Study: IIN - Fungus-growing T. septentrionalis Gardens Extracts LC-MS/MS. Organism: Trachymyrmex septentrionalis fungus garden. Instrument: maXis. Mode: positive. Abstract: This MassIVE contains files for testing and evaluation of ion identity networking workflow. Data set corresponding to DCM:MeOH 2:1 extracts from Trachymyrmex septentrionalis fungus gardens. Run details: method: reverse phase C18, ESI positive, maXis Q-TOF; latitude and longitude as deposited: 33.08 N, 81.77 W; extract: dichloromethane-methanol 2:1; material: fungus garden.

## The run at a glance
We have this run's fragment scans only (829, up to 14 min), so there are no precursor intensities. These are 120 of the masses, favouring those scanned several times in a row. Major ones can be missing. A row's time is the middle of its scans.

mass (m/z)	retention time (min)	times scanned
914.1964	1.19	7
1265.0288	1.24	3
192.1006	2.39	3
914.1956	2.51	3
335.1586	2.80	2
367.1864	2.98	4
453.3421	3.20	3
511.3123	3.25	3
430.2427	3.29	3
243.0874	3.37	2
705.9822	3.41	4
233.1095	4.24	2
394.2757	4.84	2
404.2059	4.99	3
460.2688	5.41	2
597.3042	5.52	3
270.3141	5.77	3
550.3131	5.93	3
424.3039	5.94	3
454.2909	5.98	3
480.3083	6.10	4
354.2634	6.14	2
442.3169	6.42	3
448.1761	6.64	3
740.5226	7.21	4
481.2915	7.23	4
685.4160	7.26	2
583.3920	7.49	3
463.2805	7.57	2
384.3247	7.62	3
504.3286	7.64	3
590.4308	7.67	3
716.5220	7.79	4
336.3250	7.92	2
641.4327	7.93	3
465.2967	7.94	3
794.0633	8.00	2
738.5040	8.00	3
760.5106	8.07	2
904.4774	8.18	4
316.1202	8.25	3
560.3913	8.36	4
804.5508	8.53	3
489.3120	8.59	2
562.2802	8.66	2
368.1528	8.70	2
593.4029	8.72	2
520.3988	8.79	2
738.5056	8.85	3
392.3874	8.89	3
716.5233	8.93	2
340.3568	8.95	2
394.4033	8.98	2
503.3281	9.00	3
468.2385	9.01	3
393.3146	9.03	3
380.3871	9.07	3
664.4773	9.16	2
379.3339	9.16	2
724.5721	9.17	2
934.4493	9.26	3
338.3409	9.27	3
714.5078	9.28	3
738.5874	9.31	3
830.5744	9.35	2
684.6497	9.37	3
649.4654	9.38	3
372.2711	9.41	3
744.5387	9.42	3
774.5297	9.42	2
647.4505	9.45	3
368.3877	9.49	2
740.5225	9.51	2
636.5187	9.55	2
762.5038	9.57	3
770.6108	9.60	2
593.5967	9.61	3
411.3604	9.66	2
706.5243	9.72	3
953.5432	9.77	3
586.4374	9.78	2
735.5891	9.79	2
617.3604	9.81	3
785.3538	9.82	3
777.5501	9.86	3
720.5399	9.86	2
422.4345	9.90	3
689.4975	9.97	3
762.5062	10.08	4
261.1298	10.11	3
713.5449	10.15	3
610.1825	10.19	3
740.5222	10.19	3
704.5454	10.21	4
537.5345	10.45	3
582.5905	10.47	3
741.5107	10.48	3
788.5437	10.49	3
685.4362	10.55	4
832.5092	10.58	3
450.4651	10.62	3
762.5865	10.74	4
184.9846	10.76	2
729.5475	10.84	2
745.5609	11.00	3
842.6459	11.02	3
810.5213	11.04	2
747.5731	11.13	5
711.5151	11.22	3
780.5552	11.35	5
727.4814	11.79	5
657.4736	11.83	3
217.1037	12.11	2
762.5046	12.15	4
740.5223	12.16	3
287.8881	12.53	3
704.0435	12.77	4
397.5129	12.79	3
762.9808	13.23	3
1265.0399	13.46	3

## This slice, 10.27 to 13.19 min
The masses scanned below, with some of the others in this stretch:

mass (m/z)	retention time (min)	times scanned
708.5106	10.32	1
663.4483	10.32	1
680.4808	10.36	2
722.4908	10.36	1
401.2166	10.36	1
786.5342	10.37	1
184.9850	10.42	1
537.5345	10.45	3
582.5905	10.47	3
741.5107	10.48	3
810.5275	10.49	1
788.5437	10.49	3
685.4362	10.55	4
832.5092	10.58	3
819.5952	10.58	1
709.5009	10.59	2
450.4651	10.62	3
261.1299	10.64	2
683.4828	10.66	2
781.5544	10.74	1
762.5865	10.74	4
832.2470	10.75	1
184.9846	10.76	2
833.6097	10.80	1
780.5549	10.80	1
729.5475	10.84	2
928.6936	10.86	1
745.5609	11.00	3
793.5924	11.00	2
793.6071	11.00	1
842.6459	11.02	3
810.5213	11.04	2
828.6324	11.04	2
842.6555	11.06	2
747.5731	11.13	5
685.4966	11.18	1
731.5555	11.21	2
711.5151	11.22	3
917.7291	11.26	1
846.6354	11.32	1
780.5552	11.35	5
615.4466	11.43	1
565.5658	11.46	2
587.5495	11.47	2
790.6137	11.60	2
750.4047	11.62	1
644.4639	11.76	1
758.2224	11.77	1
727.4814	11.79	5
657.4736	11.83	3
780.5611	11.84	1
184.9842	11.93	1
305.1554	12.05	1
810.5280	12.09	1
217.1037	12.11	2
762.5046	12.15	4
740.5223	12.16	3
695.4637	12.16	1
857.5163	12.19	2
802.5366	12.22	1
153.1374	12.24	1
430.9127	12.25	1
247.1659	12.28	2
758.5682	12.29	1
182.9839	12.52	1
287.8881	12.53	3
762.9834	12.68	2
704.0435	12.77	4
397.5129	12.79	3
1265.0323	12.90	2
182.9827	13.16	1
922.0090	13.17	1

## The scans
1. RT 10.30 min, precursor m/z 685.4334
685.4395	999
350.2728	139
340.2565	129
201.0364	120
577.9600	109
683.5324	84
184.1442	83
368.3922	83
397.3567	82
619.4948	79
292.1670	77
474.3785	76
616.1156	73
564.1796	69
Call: Composition C42H63NaO4P+; not identified further. This ion alone may not settle the call.

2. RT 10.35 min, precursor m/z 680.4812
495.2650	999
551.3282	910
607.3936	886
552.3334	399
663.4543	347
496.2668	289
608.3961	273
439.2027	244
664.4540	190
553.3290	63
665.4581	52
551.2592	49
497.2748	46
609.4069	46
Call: Likely Tris(2,4-di-tert-butylphenyl)phosphate, CC(C)(C)c1ccc(OP(=O)(Oc2ccc(C(C)(C)C)cc2C(C)(C)C)Oc2ccc(C(C)(C)C)cc2C(C)(C)C)c(C(C)(C)C)c1 (C42H63O4P, [M+NH4]+). Likely class: Organic phosphoric acids and derivatives.
Annotated peaks:
- 439.2027 C26H32O4P+
- 495.2650 C30H40O4P+ (C12H27N lost)
- 551.3282 C34H48O4P+ (C8H19N lost)
- 607.3936 C38H56O4P+ (C4H11N lost)
- 609.4069 C38H58O4P+ (C4H9N lost)
- 663.4543 C42H64O4P+ (NH3 lost)
- 664.4540 C41H63NO4P+ (CH4 lost)
Possible structures for C42H63O4P [M+NH4]+ (probability):
- Tris(2,4-di-tert-butylphenyl)phosphate, CC(C)(C)c1ccc(OP(=O)(Oc2ccc(C(C)(C)C)cc2C(C)(C)C)Oc2ccc(C(C)(C)C)cc2C(C)(C)C)c(C(C)(C)C)c1 0.80
- not listed 0.20

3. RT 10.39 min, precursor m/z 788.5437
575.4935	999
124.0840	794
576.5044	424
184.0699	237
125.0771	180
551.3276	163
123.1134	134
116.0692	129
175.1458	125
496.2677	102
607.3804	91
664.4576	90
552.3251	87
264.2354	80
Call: Ion C42H79NO10P+, likely [M+H]+ of C42H78NO10P; structure open. Likely class: Glycerophospholipids.
Annotated peaks:
- 116.0692 C5H10NO2+
- 496.2677 C22H43NO9P+
- 552.3251 C26H51NO9P+
- 664.4576 C34H67NO9P+ (C8H12O lost)
Possible structures for C42H78NO10P [M+H]+ (probability):
- CCCCCC=CCC=CCCCCCCCC(=O)OC(COC(=O)CCCCCCCCCCCCCCC)COP(=O)(O)OCCNC(C)C(=O)O 0.20
- not listed 0.80

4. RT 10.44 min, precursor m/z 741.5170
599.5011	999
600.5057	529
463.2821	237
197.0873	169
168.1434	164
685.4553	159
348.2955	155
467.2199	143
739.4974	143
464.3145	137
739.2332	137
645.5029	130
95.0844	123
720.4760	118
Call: Losses from the precursor: C4H8 to 685.4553.

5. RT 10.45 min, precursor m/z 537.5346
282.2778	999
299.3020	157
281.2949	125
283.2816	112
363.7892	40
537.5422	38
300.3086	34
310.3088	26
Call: [M+H]+ of C34H68N2O2; a weak lead is N-[2-(hexadecanoylamino)ethyl]hexadecanamide, CCCCCCCCCCCCCCCC(=O)NCCNC(=O)CCCCCCCCCCCCCCC or something close to it. Likely class: Fatty Acyls. A better scan would help confirm this.
Annotated peaks:
- 281.2949 C18H37N2+
- 282.2778 C18H36NO+

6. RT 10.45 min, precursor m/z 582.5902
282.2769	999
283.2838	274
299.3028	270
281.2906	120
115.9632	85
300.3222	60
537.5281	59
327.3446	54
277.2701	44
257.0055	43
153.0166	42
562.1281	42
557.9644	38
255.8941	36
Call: Best ion formula, uncertain: C36H76N3O2+. A better scan would help confirm this.
Annotated peaks:
- 282.2769 C18H36NO+
Possible structures for C36H72N2O2 [M+NH4]+ (probability):
- N-[2-(hexadecanoylamino)ethyl]octadecanamide, CCCCCCCCCCCCCCCCCC(=O)NCCNC(=O)CCCCCCCCCCCCCCC 0.30
- not listed 0.70

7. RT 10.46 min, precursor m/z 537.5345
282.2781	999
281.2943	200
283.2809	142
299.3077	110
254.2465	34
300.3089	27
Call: [M+H]+ of C34H68N2O2; a weak lead is N-[2-(hexadecanoylamino)ethyl]hexadecanamide, CCCCCCCCCCCCCCCC(=O)NCCNC(=O)CCCCCCCCCCCCCCC or something close to it. Likely class: Fatty Acyls.
Annotated peaks:
- 281.2943 C18H37N2+
- 282.2781 C18H36NO+
- 299.3077 C18H39N2O+

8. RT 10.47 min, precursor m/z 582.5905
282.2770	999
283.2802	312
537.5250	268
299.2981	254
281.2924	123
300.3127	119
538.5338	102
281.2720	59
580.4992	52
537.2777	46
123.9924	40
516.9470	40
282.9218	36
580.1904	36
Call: [M+NH4]+ of C36H72N2O2; a weak lead is N-[2-(hexadecanoylamino)ethyl]octadecanamide, CCCCCCCCCCCCCCCCCC(=O)NCCNC(=O)CCCCCCCCCCCCCCC or something close to it.
Annotated peaks:
- 282.2770 C18H36NO+
- 538.5338 C33H68N3O2+ (C3H8 lost)

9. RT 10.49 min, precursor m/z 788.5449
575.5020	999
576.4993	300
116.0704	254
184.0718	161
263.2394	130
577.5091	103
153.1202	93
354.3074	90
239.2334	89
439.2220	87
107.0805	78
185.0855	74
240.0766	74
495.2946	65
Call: Composition C42H79NO10P+; not identified further. Likely class: Glycerophospholipids.
Annotated peaks:
- 184.0718 C5H15NO4P+
- 240.0766 C11H15NO3P+
- 575.5020 C37H67O4+
- 576.4993 C36H66NO4+

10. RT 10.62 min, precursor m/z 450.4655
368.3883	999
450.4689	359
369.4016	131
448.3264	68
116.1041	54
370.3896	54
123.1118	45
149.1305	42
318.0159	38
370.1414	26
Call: Ion C30H60NO+, likely [M+H]+ of C30H59NO; structure open. Likely class: Fatty Acyls.
Annotated peaks:
- 368.3883 C24H50NO+ (C6H10 lost)
- 450.4689 precursor

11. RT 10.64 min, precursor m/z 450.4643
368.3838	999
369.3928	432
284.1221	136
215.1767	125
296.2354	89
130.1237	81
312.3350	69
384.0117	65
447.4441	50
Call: Best ion formula, uncertain: C30H60NO+. A better scan would help confirm this. Some main peaks are unassigned, so the spectrum may be mixed.

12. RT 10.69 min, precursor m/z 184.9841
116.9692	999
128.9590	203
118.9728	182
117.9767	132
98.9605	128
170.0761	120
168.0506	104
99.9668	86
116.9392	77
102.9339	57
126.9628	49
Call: Reads as inorganic or metal-containing ion.

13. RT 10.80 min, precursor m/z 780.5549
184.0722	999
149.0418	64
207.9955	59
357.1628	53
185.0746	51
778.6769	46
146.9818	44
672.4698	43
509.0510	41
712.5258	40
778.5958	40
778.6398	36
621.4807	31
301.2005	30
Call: Ion C44H79NO8P+, likely [M+H]+ of C44H78NO8P; structure open. Likely class: Glycerophospholipids.
Annotated peaks:
- 184.0722 C5H15NO4P+

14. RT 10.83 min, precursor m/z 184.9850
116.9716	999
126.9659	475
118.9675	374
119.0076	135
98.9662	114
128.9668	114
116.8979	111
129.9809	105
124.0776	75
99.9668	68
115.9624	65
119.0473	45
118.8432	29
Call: Reads as inorganic or metal-containing ion.

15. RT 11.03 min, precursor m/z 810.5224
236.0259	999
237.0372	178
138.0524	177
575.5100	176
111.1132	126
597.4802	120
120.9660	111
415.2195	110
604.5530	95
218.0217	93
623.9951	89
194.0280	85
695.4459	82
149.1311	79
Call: Ion C42H78NNaO10P+, likely [M+Na]+ of C42H78NO10P; structure open. Likely class: Glycerophospholipids.
Annotated peaks:
- 138.0524 C5H9NNaO2+

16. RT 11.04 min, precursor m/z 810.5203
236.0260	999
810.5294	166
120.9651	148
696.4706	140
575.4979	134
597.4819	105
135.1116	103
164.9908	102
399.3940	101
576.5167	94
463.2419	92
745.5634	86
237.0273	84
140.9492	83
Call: Ion C42H78NNaO10P+, likely [M+Na]+ of C42H78NO10P; structure open. A better scan would help confirm this.

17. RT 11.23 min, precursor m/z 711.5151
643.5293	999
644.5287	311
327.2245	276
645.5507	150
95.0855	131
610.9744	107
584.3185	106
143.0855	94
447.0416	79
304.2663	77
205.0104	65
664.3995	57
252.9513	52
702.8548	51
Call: Fragments with one fitting formula: 143.0855 C11H11+, 95.0855 C7H11+.

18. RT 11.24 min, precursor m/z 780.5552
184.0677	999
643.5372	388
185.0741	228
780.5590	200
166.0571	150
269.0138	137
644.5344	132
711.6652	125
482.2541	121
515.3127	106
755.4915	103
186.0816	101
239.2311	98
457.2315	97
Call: Best ion formula, uncertain: C44H79NO8P+.

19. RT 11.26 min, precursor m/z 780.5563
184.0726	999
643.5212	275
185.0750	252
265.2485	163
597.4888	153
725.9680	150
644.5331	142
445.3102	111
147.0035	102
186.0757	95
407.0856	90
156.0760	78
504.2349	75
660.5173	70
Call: PC 36:5, C44H78NO8P, [M+H]+; phosphatidylcholine by its class-specific fragments. Sum composition; the individual chains are not resolved.
Annotated peaks:
- 184.0726 C5H15NO4P+
- 643.5212 C41H72O3P+ (C3H7NO5 lost)
- 644.5331 C37H75NO5P+ (C7H4O3 lost)

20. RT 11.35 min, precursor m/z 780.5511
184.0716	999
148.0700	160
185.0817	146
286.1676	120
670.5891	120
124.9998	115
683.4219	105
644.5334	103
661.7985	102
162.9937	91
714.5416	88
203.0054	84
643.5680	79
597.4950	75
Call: [M+H]+ of PC 36:5, C44H78NO8P (rule-based lipid annotation).
Annotated peaks:
- 124.9998 C2H6O4P+
- 184.0716 C5H15NO4P+
- 185.0817 C9H13O4+
- 643.5680 C42H75O4+ (C2H4NO4P lost)
- 644.5334 C37H75NO5P+ (C7H4O3 lost)
- 714.5416 C40H77NO7P+ (C4H2O lost)

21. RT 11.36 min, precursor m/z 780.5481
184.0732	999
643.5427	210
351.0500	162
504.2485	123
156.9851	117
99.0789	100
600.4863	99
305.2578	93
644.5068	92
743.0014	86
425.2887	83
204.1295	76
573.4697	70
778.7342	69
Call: Ion C44H79NO8P+, likely [M+H]+ of C44H78NO8P; structure open.
Annotated peaks:
- 184.0732 C5H15NO4P+
- 643.5427 C38H76O5P+ (C6H3NO3 lost)

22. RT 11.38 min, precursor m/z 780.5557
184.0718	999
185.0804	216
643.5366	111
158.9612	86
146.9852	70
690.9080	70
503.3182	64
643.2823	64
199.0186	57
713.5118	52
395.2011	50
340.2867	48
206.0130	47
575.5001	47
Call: Ion C44H79NO8P+, likely [M+H]+ of C44H78NO8P; structure open. Likely class: Glycerophospholipids.
Annotated peaks:
- 146.9852 C4H4O4P+
- 184.0718 C5H15NO4P+
- 185.0804 C9H13O4+
- 340.2867 C20H38NO3+
- 575.5001 C37H67O4+
- 713.5118 C40H74O8P+ (C4H5N lost)

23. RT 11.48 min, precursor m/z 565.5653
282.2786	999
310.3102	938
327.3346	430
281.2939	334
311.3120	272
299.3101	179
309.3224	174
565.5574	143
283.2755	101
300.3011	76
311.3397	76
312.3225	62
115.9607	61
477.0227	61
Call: [M+H]+ of C36H72N2O2; probably N-[2-(hexadecanoylamino)ethyl]octadecanamide, CCCCCCCCCCCCCCCCCC(=O)NCCNC(=O)CCCCCCCCCCCCCCC or a near isomer.
Annotated peaks:
- 281.2939 C18H37N2+
- 282.2786 C18H36NO+
- 283.2755 C17H35N2O+
- 310.3102 C20H40NO+
- 311.3397 C20H43N2+
- 327.3346 C20H43N2O+

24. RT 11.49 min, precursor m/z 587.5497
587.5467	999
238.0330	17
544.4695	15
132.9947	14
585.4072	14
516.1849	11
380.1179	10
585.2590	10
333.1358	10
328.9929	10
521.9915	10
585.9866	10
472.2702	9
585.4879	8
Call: Appears at about the same time as scan 23, and together they fit one molecule, C36H72N2O2, as [M+H]+ there and [M+Na]+ here. The ion is then C36H72N2NaO2+.

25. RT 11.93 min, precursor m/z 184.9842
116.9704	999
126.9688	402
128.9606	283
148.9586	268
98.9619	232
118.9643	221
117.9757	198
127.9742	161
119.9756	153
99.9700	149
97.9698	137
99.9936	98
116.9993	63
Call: Reads as inorganic or metal-containing ion.

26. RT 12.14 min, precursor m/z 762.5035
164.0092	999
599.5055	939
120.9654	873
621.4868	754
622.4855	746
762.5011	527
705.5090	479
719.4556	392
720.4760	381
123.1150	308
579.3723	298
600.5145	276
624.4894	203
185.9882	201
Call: Best ion formula, uncertain: C41H74NNaO8P+. Likely class: Glycerophospholipids.
Annotated peaks:
- 719.4556 C39H69NaO8P+ (C2H5N lost)
- 762.5011 precursor

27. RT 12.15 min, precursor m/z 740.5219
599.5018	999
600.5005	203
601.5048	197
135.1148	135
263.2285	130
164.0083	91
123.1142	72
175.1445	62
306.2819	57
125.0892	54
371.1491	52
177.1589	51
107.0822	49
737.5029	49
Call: Fragments are those of a phosphatidylethanolamine. Mass fits PE 36:4, C41H74NO8P, as [M+H]+. Only the total of carbons and double bonds is known.
Annotated peaks:
- 599.5018 C39H67O4+ (C2H8NO4P lost)
- 600.5005 C38H66NO4+ (C3H9O4P lost)

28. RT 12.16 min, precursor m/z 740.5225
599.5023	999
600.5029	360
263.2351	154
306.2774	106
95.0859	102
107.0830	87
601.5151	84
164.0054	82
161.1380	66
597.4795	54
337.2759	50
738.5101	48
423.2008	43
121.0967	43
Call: PE 36:4, C41H74NO8P, [M+H]+; phosphatidylethanolamine by its class-specific fragments.
Annotated peaks:
- 95.0859 C7H11+
- 263.2351 C18H31O+
- 306.2774 C20H36NO+
- 599.5023 C39H67O4+ (C2H8NO4P lost)

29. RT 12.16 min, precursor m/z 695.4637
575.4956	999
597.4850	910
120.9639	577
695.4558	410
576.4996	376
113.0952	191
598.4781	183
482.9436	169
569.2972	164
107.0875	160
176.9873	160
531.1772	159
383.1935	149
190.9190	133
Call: A weak lead: PA 34:2, C37H69O8P, [M+Na]+.
Annotated peaks:
- 113.0952 C7H13O+
- 383.1935 C18H33NaO5P+
- 597.4850 C37H66NaO4+ (H3PO4 lost)
- 695.4558 precursor

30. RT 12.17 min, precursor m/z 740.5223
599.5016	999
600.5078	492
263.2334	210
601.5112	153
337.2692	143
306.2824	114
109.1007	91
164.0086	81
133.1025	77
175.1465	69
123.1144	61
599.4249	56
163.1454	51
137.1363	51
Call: Lipid: PE 36:4 (C41H74NO8P, [M+H]+).
Annotated peaks:
- 109.1007 C8H13+
- 175.1465 C13H19+
- 599.5016 C39H67O4+ (C2H8NO4P lost)

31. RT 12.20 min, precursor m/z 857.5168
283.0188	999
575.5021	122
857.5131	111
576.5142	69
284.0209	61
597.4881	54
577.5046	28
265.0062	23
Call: Ion C43H79NaO13P+, likely [M+Na]+ of C43H79O13P; structure open. Likely class: Glycerophospholipids.

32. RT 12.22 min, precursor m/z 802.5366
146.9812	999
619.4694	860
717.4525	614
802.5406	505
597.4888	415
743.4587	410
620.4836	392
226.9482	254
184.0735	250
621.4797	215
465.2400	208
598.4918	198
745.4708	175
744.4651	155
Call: Best ion formula, uncertain: C46H77NO8P+. Likely class: Glycerophospholipids.
Annotated peaks:
- 184.0735 C5H15NO4P+
- 465.2400 C25H38O6P+
- 717.4525 C41H66O8P+ (C5H11N lost)
- 743.4587 C43H68O8P+ (C3H9N lost)
- 744.4651 C42H67NO8P+ (C4H10 lost)
- 802.5406 precursor

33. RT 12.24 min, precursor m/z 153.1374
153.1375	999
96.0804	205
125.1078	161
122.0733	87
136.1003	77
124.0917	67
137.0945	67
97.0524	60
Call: Composition C9H17N2+; not identified further.
Annotated peaks:
- 96.0804 C6H10N+ (C3H7N lost)
- 125.1078 C7H13N2+ (C2H4 lost)
- 153.1375 precursor

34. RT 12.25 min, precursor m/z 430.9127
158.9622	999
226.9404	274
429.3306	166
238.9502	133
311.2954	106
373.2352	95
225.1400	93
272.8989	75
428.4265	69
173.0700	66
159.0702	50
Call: Reads as salt cluster ion. A better scan would help confirm this.

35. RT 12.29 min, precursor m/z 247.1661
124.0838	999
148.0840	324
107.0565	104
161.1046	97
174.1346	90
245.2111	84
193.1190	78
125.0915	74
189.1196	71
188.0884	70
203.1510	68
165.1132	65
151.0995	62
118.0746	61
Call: Composition C12H19N6+; not identified further. A better scan would help confirm this. Some main peaks are unassigned, so the spectrum may be mixed.

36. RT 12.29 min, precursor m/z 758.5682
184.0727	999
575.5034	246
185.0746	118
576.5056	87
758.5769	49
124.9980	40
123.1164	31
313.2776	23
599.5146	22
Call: Level 3: PC 34:2 | C42H80NO8P | [M+H]+. Only the total of carbons and double bonds is known.
Annotated peaks:
- 184.0727 C5H15NO4P+
- 575.5034 C37H67O4+ (C5H14NO4P lost)
- 758.5769 precursor

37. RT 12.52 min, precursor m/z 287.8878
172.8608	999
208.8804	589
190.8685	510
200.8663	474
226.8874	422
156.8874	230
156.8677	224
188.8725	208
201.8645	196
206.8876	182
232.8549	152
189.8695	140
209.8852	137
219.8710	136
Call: Best ion formula, uncertain: C4H5Cl2KNO5S+. A better scan would help confirm this. Some main peaks are unassigned, so the spectrum may be mixed.

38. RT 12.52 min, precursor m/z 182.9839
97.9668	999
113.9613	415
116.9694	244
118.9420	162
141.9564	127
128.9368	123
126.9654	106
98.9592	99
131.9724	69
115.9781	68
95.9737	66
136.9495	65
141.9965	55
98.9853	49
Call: Reads as inorganic or metal-containing ion.

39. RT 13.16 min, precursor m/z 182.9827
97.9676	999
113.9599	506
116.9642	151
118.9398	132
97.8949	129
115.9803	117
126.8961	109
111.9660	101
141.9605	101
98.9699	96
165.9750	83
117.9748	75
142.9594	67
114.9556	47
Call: Reads as inorganic or metal-containing ion.

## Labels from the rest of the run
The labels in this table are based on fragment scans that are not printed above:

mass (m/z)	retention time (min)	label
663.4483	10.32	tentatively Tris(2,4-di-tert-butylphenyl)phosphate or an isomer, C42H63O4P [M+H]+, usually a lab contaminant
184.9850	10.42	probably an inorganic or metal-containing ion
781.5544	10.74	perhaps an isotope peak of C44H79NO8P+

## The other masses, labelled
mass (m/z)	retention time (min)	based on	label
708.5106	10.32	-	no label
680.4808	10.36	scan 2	likely Tris(2,4-di-tert-butylphenyl)phosphate, C42H63O4P [M+NH4]+, usually a lab contaminant
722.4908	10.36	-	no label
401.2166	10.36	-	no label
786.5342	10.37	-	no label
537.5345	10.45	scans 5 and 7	tentatively N-[2-(hexadecanoylamino)ethyl]hexadecanamide or an isomer, C34H68N2O2 [M+H]+, usually a lab contaminant
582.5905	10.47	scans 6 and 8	tentatively N-[2-(hexadecanoylamino)ethyl]octadecanamide or an isomer, C36H72N2O2 [M+NH4]+, usually a lab contaminant
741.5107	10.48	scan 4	no label
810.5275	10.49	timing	probably [M+Na]+ of the molecule that gives 788.5437 (C42H78NO10P)
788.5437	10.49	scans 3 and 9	probably C42H78NO10P [M+H]+
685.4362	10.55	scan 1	probably C42H63NaO4P+
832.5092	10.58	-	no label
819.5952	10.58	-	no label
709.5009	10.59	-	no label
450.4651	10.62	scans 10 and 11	probably C30H59NO [M+H]+
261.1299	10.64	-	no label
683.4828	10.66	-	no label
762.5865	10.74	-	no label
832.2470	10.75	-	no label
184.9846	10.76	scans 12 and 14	probably an inorganic or metal-containing ion
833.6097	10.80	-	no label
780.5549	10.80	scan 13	probably C44H78NO8P [M+H]+
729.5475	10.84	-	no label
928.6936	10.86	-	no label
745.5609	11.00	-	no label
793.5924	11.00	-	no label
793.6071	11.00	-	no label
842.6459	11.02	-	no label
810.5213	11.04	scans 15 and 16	probably C42H78NO10P [M+Na]+
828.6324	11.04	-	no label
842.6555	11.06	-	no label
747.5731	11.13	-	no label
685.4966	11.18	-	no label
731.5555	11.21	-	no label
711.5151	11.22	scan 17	no label
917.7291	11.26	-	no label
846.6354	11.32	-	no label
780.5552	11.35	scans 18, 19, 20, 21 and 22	PC 36:5, C44H78NO8P [M+H]+
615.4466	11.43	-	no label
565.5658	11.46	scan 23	likely N-[2-(hexadecanoylamino)ethyl]octadecanamide or an isomer, C36H72N2O2 [M+H]+, usually a lab contaminant
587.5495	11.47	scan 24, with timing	probably [M+Na]+ of the molecule that gives 565.5658 (likely N-[2-(hexadecanoylamino)ethyl]octadecanamide or an isomer), usually a lab contaminant
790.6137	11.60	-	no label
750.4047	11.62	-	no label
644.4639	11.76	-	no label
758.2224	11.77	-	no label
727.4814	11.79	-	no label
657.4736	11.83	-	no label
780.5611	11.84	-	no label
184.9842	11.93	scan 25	probably an inorganic or metal-containing ion
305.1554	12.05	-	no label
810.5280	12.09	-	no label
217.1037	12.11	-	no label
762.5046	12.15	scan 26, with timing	probably [M+Na]+ of the molecule that gives 740.5223 (PE 36:4)
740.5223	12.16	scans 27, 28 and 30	PE 36:4, C41H74NO8P [M+H]+
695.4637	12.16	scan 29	tentatively PA 34:2, C37H69O8P [M+Na]+
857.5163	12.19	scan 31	probably C43H79O13P [M+Na]+
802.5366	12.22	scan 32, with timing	tentatively C46H77NO8P+, though it may just be [M+2Na-H]+ of the molecule that gives 758.5682 (PC 34:2)
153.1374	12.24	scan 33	C9H17N2+
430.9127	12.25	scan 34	probably a salt cluster ion
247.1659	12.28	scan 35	probably C12H19N6+ (the spectrum may be mixed)
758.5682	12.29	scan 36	PC 34:2, C42H80NO8P [M+H]+
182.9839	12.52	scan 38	probably an inorganic or metal-containing ion
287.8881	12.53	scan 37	tentatively C4H5Cl2KNO5S+ (the spectrum may be mixed)
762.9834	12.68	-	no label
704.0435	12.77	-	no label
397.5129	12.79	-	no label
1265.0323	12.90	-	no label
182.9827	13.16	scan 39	probably an inorganic or metal-containing ion
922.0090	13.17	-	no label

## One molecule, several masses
- At 10.49 min, 2 masses probably come from one molecule, C42H78NO10P: 788.5437 [M+H]+ and 810.5275 [M+Na]+.
- At 11.46 min, 2 masses probably come from one molecule, likely N-[2-(hexadecanoylamino)ethyl]octadecanamide or an isomer (C36H72N2O2), usually a lab contaminant: 565.5658 [M+H]+ and 587.5495 [M+Na]+.
- At 12.16 min, 2 masses probably come from one molecule, PE 36:4 (C41H74NO8P): 740.5223 [M+H]+ and 762.5046 [M+Na]+.